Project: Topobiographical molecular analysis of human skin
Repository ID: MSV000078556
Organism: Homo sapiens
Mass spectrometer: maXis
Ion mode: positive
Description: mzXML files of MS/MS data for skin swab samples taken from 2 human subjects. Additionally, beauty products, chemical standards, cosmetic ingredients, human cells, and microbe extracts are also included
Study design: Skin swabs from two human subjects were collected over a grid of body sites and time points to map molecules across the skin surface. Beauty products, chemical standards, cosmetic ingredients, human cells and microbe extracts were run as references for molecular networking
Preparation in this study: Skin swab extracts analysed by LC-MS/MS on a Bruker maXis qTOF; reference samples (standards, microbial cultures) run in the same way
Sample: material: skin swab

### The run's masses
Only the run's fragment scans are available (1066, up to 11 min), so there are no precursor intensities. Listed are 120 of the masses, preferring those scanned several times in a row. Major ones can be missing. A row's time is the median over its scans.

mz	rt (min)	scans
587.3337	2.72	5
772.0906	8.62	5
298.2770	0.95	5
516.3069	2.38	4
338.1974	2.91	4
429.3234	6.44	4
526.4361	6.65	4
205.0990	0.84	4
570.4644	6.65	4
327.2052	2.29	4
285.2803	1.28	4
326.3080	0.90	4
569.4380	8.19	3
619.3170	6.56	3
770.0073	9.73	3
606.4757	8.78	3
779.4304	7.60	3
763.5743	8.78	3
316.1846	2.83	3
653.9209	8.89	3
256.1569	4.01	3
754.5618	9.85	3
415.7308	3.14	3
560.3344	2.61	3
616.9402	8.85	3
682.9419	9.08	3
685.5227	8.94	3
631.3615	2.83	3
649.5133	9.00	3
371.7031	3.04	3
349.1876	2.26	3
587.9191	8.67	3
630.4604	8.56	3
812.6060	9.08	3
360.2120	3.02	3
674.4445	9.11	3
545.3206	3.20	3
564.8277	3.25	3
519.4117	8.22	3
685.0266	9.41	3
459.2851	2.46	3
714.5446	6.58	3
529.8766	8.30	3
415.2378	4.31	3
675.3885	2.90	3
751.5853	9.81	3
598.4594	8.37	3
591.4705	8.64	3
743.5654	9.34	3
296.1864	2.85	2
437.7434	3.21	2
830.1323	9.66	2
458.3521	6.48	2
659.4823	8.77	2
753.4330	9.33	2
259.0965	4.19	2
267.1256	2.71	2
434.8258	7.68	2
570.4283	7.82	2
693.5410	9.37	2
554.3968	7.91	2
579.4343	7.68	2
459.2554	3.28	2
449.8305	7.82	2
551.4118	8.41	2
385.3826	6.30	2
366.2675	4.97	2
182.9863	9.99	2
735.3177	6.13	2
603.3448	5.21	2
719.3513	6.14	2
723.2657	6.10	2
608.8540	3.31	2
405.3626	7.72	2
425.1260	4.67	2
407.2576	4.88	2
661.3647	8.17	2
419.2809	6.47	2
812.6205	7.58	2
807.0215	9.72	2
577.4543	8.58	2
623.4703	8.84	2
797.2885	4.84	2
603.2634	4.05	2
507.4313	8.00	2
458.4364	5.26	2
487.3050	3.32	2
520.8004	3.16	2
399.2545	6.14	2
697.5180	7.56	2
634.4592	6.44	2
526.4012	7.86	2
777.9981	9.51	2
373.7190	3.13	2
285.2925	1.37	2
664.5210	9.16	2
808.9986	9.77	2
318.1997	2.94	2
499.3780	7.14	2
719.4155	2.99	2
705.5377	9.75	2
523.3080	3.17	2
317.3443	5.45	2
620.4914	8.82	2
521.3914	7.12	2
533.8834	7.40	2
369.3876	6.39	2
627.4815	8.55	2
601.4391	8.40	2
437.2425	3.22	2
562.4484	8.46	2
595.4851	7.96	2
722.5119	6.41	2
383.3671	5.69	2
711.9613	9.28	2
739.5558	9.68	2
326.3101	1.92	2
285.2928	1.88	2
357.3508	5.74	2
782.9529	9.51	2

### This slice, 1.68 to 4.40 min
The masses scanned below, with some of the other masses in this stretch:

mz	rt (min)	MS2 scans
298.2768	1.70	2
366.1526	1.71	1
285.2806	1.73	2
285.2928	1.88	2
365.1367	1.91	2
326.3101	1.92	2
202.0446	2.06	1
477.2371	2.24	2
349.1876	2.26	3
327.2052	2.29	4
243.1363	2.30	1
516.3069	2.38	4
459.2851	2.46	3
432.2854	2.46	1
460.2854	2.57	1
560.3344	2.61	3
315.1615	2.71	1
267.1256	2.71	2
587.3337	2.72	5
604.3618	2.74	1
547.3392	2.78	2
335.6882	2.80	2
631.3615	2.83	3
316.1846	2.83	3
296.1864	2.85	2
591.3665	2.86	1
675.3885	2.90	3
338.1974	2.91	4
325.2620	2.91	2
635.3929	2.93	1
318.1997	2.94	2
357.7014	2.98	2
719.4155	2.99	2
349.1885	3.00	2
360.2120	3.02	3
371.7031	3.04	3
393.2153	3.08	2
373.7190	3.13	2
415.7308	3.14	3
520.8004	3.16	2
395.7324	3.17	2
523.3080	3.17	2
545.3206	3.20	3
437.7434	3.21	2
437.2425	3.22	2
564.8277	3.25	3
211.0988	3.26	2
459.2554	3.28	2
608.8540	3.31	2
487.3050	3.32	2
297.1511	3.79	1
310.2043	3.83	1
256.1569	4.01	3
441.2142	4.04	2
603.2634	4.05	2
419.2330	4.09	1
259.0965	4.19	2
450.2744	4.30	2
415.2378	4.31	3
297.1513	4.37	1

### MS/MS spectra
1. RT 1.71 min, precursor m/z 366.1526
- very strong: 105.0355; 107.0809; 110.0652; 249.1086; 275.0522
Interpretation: Ion formula probably C16H25NNaO7+. Another ion of the same compound would help confirm this.

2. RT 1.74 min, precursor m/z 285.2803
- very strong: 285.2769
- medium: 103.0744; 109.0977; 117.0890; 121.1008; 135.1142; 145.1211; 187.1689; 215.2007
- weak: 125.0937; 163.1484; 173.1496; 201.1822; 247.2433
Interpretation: Ion formula probably C18H37O2+.
Fragment ions: 103.0744 = C5H11O2+ loss of C13H26; 117.0890 = C6H13O2+ loss of C12H24; 121.1008 = C9H13+; 125.0937 = C8H13O+; 135.1142 = C10H15+; 145.1211 = C8H17O2+ loss of C10H20; 187.1689 = C11H23O2+ loss of C7H14; 201.1822 = C12H25O2+ loss of C6H12; 215.2007 = C13H27O2+ loss of C5H10; 285.2769 = C18H37O2+ precursor

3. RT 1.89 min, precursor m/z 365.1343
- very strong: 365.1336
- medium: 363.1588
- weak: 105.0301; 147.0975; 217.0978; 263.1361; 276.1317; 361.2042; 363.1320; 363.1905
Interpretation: The ion is C20H22NaO5+. Another ion of the same compound would help confirm this.

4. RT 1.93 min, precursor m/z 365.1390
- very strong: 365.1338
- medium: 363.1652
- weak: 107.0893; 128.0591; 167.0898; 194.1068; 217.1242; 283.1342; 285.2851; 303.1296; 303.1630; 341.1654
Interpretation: Ion formula probably C20H22NaO5+. Another ion of the same compound would help confirm this.

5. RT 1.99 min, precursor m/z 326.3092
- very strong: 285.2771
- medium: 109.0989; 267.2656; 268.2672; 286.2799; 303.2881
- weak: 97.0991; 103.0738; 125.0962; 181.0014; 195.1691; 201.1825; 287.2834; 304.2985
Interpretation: Ion formula probably C20H40NO2+.
Fragment ions: 97.0991 = C7H13+; 103.0738 = C5H11O2+; 109.0989 = C8H13+; 125.0962 = C8H13O+; 201.1825 = C12H25O2+ loss of C8H15N; 267.2656 = C18H35O+ loss of C2H5NO; 285.2771 = C18H37O2+ loss of C2H3N

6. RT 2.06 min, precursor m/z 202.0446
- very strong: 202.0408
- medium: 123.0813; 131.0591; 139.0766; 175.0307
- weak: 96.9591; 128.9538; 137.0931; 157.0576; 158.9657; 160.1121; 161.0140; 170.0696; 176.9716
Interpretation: [M+H]+ of C10H7N3S, probably Thiabendazole, c1ccc2[nH]c(-c3cscn3)nc2c1.

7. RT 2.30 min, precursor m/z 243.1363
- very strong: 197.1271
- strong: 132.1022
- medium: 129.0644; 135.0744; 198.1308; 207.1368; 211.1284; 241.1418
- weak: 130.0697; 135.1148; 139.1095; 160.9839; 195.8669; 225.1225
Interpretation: Likely formula C11H18N2O4 ([M+H]+, ion C11H19N2O4+).
Fragment ions: 129.0644 = C5H9N2O2+ loss of C6H10O2; 132.1022 = C6H14NO2+ loss of C5H5NO2; 135.0744 = C4H11N2O3+ loss of C7H8O; 135.1148 = C10H15+ loss of CH4N2O4; 139.1095 = C9H15O+ loss of C2H4N2O3; 197.1271 = C10H17N2O2+ loss of CH2O2; 225.1225 = C11H17N2O3+ loss of H2O
Chance of each structure for C11H18N2O4 [M+H]+: Pyroglutamylleucine, CC(C)CC(NC(=O)C1CCC(=O)N1)C(=O)O: 0.36; PyroglutamylIsoleucine, CCC(C)C(NC(=O)C1CCC(=O)N1)C(=O)O: 0.10; other: 0.54

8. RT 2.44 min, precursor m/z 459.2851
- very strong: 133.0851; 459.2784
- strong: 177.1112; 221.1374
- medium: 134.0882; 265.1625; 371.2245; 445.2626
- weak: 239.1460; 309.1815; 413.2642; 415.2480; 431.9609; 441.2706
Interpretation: [M+H]+ of C20H42O11, probably decaethylene glycol, OCCOCCOCCOCCOCCOCCOCCOCCOCCOCCO.
Fragment ions: 133.0851 = C6H13O3+ (piece *CCOCCOCCO); 177.1112 = C8H17O4+ (piece *CCOCCOCCOCCO); 221.1374 = C10H21O5+ (piece *CCOCCOCCOCCOCCO); 239.1460 = C10H23O6+ (piece *OCCOCCOCCOCCOCCO); 265.1625 = C12H25O6+ (piece *CCOCCOCCOCCOCCOCCO); 371.2245 = C16H35O9+ (piece *OCCOCCOCCOCCOCCOCCOCCOCCO); 415.2480 = C18H39O10+ loss of C2H4O; 441.2706 = C20H41O10+ loss of H2O; 445.2626 = C19H41O11+ loss of CH2; 459.2784 = C20H43O11+ precursor
Chance of each structure for C20H42O11 [M+H]+: decaethylene glycol, OCCOCCOCCOCCOCCOCCOCCOCCOCCOCCO: 0.82; other: 0.18

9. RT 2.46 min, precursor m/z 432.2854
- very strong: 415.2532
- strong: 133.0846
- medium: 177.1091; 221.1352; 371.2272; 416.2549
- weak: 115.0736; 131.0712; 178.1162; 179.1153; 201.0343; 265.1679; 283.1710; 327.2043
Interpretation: [M+NH4]+ of C18H38O10, probably Nonaethylene glycol, OCCOCCOCCOCCOCCOCCOCCOCCOCCO. Class: Organooxygen compounds.
Fragment ions: 115.0736 = C6H11O2+; 131.0712 = C6H11O3+; 133.0846 = C6H13O3+ (piece *CCOCCOCCO); 177.1091 = C8H17O4+ (piece *CCOCCOCCOCCO); 221.1352 = C10H21O5+ (piece *CCOCCOCCOCCOCCO); 283.1710 = C12H27O7+ (piece *OCCOCCOCCOCCOCCOCCO); 371.2272 = C16H35O9+ (piece *OCCOCCOCCOCCOCCOCCOCCOCCO); 415.2532 = C18H39O10+ loss of NH3
Chance of each structure for C18H38O10 [M+NH4]+: Nonaethylene glycol, OCCOCCOCCOCCOCCOCCOCCOCCOCCO: 0.83; other: 0.17

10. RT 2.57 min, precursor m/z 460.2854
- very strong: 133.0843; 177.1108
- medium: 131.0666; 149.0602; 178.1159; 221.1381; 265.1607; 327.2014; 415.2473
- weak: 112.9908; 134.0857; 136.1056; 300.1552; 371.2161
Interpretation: [M+H]+ of C20H42O11, probably decaethylene glycol, OCCOCCOCCOCCOCCOCCOCCOCCOCCOCCO. What was isolated is the M+1 isotope of that ion.

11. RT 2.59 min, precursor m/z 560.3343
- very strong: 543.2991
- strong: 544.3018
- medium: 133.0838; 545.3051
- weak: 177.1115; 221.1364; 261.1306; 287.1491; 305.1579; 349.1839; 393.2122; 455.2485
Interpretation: Ion formula probably C24H50NO13+.
Fragment ions: 133.0838 = C6H13O3+; 177.1115 = C8H17O4+; 221.1364 = C10H21O5+; 261.1306 = C12H21O6+; 287.1491 = C14H23O6+; 305.1579 = C14H25O7+; 455.2485 = C20H39O11+ loss of C4H11NO2; 543.2991 = C24H47O13+ loss of NH3
Chance of each structure for C24H46O13 [M+NH4]+: OCCOCCOCCOCCOCCOC1COC2C(OCCOCCOCCOCCO)COC12 (in silico): 0.09; OCCOCCOCCOCCOCCOC=COC=COCCOCCOCCOCCOCCO (in silico): 0.04; O=C(O)CCCCC(=O)OCCOCCOCCOCCOCCOCCOCCOCCOCCO: 0.03; other: 0.84

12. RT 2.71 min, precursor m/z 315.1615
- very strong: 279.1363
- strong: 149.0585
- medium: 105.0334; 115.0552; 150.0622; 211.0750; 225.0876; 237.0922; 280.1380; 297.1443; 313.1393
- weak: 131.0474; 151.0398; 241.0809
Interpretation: Ion formula probably C19H23O4+.
Fragment ions: 105.0334 = C7H5O+; 115.0552 = C9H7+; 131.0474 = C9H7O+ loss of C10H16O3; 149.0585 = C9H9O2+ loss of C10H14O2; 151.0398 = C8H7O3+ loss of C11H16O; 211.0750 = C14H11O2+ loss of C5H12O2; 225.0876 = C15H13O2+ loss of C4H10O2; 237.0922 = C16H13O2+; 279.1363 = C19H19O2+ loss of 2 H2O; 297.1443 = C19H21O3+ loss of H2O

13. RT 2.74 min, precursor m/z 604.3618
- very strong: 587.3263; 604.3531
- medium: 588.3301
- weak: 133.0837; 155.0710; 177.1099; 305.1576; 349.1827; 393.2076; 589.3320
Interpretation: Likely formula C26H50O14 ([M+NH4]+, ion C26H54NO14+).
Fragment ions: 133.0837 = C6H13O3+; 155.0710 = C8H11O3+; 177.1099 = C8H17O4+; 305.1576 = C14H25O7+; 587.3263 = C26H51O14+ loss of NH3; 604.3531 = C26H54NO14+ precursor

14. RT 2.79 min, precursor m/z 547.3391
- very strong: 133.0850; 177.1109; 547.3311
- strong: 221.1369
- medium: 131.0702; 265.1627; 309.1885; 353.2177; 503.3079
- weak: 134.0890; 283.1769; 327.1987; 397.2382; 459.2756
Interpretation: Tentatively dodecaethylene glycol, OCCOCCOCCOCCOCCOCCOCCOCCOCCOCCOCCOCCO (C24H50O13, [M+H]+). Class: Organooxygen compounds.
Fragment ions: 131.0702 = C6H11O3+; 133.0850 = C6H13O3+; 177.1109 = C8H17O4+; 221.1369 = C10H21O5+; 265.1627 = C12H25O6+; 283.1769 = C12H27O7+; 309.1885 = C14H29O7+; 327.1987 = C14H31O8+; 353.2177 = C16H33O8+ loss of C8H18O5; 397.2382 = C18H37O9+ loss of C6H14O4; 459.2756 = C20H43O11+ loss of C4H8O2; 503.3079 = C22H47O12+ loss of C2H4O; 547.3311 = C24H51O13+ precursor
Chance of each structure for C24H50O13 [M+H]+: dodecaethylene glycol, OCCOCCOCCOCCOCCOCCOCCOCCOCCOCCOCCOCCO: 0.68; other: 0.32

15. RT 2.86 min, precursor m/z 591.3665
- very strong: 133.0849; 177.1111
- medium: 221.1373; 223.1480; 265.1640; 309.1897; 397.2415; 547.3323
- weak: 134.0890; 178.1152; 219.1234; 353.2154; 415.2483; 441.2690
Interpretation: Tentatively HO-PEG13-OH, OCCOCCOCCOCCOCCOCCOCCOCCOCCOCCOCCOCCOCCO (C26H54O14, [M+H]+).
Fragment ions: 133.0849 = C6H13O3+; 177.1111 = C8H17O4+; 219.1234 = C10H19O5+; 221.1373 = C10H21O5+; 223.1480 = C17H19+; 265.1640 = C12H25O6+; 309.1897 = C14H29O7+; 353.2154 = C16H33O8+; 397.2415 = C18H37O9+ loss of C8H18O5; 415.2483 = C18H39O10+ loss of C8H16O4; 441.2690 = C20H41O10+ loss of C6H14O4; 547.3323 = C24H51O13+ loss of C2H4O
Chance of each structure for C26H54O14 [M+H]+: HO-PEG13-OH, OCCOCCOCCOCCOCCOCCOCCOCCOCCOCCOCCOCCOCCO: 0.60; other: 0.40

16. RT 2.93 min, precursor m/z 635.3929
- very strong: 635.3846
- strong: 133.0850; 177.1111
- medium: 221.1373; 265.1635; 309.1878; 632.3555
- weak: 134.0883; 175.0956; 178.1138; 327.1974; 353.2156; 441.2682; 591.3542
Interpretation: Tentatively HO-PEG14-OH, OCCOCCOCCOCCOCCOCCOCCOCCOCCOCCOCCOCCOCCOCCO (C28H58O15, [M+H]+).
Fragment ions: 133.0850 = C6H13O3+; 175.0956 = C8H15O4+; 177.1111 = C8H17O4+; 221.1373 = C10H21O5+; 265.1635 = C12H25O6+; 309.1878 = C14H29O7+; 353.2156 = C16H33O8+; 441.2682 = C20H41O10+ loss of C8H18O5; 591.3542 = C26H55O14+ loss of C2H4O; 635.3846 = C28H59O15+ precursor
Chance of each structure for C28H58O15 [M+H]+: HO-PEG14-OH, OCCOCCOCCOCCOCCOCCOCCOCCOCCOCCOCCOCCOCCOCCO: 0.64; other: 0.36

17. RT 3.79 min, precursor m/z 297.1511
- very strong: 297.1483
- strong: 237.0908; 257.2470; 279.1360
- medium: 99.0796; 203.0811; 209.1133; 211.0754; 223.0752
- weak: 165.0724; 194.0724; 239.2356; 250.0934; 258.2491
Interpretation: Ion formula probably C19H21O3+.
Fragment ions: 99.0796 = C6H11O+ loss of C13H10O2; 211.0754 = C14H11O2+ loss of C5H10O; 223.0752 = C15H11O2+ loss of C4H10O; 237.0908 = C16H13O2+ loss of C3H8O; 279.1360 = C19H19O2+ loss of H2O; 297.1483 = C19H21O3+ precursor

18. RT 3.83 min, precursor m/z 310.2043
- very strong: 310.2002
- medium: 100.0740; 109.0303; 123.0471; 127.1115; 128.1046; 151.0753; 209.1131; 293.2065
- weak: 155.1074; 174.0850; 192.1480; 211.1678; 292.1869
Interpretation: Ion formula probably C17H28NO4+.

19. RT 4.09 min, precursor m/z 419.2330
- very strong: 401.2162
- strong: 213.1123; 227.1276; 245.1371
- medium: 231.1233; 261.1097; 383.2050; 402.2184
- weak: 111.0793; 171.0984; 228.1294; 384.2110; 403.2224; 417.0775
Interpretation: Ion formula probably C20H35O9+.
Fragment ions: 111.0793 = C7H11O+; 213.1123 = C11H17O4+; 227.1276 = C12H19O4+ loss of C8H16O5; 231.1233 = C11H19O5+ loss of C9H16O4; 245.1371 = C12H21O5+ loss of C8H14O4; 383.2050 = C20H31O7+ loss of 2 H2O; 401.2162 = C20H33O8+ loss of H2O

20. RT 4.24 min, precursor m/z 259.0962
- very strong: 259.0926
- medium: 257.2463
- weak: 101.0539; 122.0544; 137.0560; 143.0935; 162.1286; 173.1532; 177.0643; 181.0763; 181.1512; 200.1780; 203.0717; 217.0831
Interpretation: Ion formula probably C13H16NaO4+. Another ion of the same compound would help confirm this.

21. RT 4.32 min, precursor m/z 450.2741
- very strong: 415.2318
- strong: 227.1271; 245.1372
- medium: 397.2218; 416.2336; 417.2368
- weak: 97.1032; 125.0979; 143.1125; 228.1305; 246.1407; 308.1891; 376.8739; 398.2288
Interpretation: Ion formula probably C21H40NO9+.
Fragment ions: 227.1271 = C12H19O4+; 245.1372 = C12H21O5+; 397.2218 = C21H33O7+ loss of 2 H2O + NH3; 415.2318 = C21H35O8+ loss of H2O + NH3

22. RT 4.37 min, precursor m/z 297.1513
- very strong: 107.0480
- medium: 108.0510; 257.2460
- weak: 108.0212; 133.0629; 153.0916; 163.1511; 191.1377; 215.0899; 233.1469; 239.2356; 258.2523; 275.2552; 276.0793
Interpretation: Likely formula C19H20O3 ([M+H]+, ion C19H21O3+).
Fragment ions: 107.0480 = C7H7O+ loss of C12H14O2; 133.0629 = C9H9O+ loss of C10H12O2; 153.0916 = C9H13O2+ loss of C10H8O
Chance of each structure for C19H20O3 [M+H]+: Platyphyllenone, O=C(C=CCCc1ccc(O)cc1)CCc1ccc(O)cc1: 0.22; other: 0.78

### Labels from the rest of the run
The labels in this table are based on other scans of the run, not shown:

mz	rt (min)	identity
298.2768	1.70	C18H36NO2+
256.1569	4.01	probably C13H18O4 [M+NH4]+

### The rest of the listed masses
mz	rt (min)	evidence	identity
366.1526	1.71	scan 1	tentatively C16H25NNaO7+
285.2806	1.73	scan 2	tentatively C18H37O2+
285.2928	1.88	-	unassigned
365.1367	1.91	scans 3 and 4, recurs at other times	probably C20H22NaO5+ (perhaps background, or a peak's tail)
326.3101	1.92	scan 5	tentatively C20H40NO2+
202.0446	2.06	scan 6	likely Thiabendazole, C10H7N3S [M+H]+
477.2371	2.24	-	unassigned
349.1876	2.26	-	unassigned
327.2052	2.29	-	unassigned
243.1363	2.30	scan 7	probably C11H18N2O4 [M+H]+
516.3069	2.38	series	likely a PEG-type polymer or detergent, in a series 44.026 Da apart in neutral mass
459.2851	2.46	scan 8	likely decaethylene glycol, C20H42O11 [M+H]+, usually a lab contaminant
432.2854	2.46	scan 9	likely Nonaethylene glycol, C18H38O10 [M+NH4]+, usually a lab contaminant
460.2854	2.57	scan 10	perhaps an isotope peak of C20H43O11+
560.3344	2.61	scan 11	tentatively C24H50NO13+, in a PEG-type series, so probably a contaminant
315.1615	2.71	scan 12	tentatively C19H23O4+
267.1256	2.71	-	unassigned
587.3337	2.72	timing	probably [M+H]+ of the molecule that gives 604.3618 (C26H50O14), in a PEG-type series, so probably a contaminant
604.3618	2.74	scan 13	probably C26H50O14 [M+NH4]+, in a PEG-type series, so probably a contaminant
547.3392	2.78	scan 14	tentatively dodecaethylene glycol, C24H50O13 [M+H]+, usually a lab contaminant
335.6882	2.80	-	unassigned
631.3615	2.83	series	likely a PEG-type polymer or detergent, in a series 44.026 Da apart in neutral mass
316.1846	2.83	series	likely a PEG-type polymer or detergent, in a series 44.026 Da apart in neutral mass
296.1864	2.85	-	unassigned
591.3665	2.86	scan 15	tentatively HO-PEG13-OH, C26H54O14 [M+H]+, usually a lab contaminant
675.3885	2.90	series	likely a PEG-type polymer or detergent, in a series 44.026 Da apart in neutral mass
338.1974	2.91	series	likely a PEG-type polymer or detergent, in a series 44.026 Da apart in neutral mass
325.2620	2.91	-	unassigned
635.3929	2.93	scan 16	tentatively HO-PEG14-OH, C28H58O15 [M+H]+, usually a lab contaminant
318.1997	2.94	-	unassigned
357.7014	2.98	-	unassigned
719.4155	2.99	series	likely a PEG-type polymer or detergent, in a series 44.026 Da apart in neutral mass
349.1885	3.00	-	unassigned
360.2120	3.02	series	likely a PEG-type polymer or detergent, in a series 44.026 Da apart in neutral mass
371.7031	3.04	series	likely a PEG-type polymer or detergent, in a series 44.026 Da apart in neutral mass
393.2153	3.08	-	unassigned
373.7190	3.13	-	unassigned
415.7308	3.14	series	likely a PEG-type polymer or detergent, in a series 44.026 Da apart in neutral mass
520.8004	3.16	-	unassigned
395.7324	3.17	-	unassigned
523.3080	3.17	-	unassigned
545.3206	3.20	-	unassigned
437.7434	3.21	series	likely a PEG-type polymer or detergent, in a series 44.026 Da apart in neutral mass
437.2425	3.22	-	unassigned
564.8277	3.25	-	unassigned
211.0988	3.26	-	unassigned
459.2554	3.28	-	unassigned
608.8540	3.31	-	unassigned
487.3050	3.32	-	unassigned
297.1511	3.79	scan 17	tentatively C19H21O3+
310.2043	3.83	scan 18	tentatively C17H28NO4+
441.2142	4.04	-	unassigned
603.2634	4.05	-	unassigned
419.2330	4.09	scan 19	tentatively C20H35O9+
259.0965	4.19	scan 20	tentatively C13H16NaO4+
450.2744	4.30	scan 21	tentatively C21H40NO9+
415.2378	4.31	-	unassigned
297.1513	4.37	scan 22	probably C19H20O3 [M+H]+

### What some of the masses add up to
- At 2.74 min, 2 masses probably come from one molecule, C26H50O14, in a PEG-type series, so probably a contaminant: 604.3618 [M+NH4]+ and 587.3337 [M+H]+.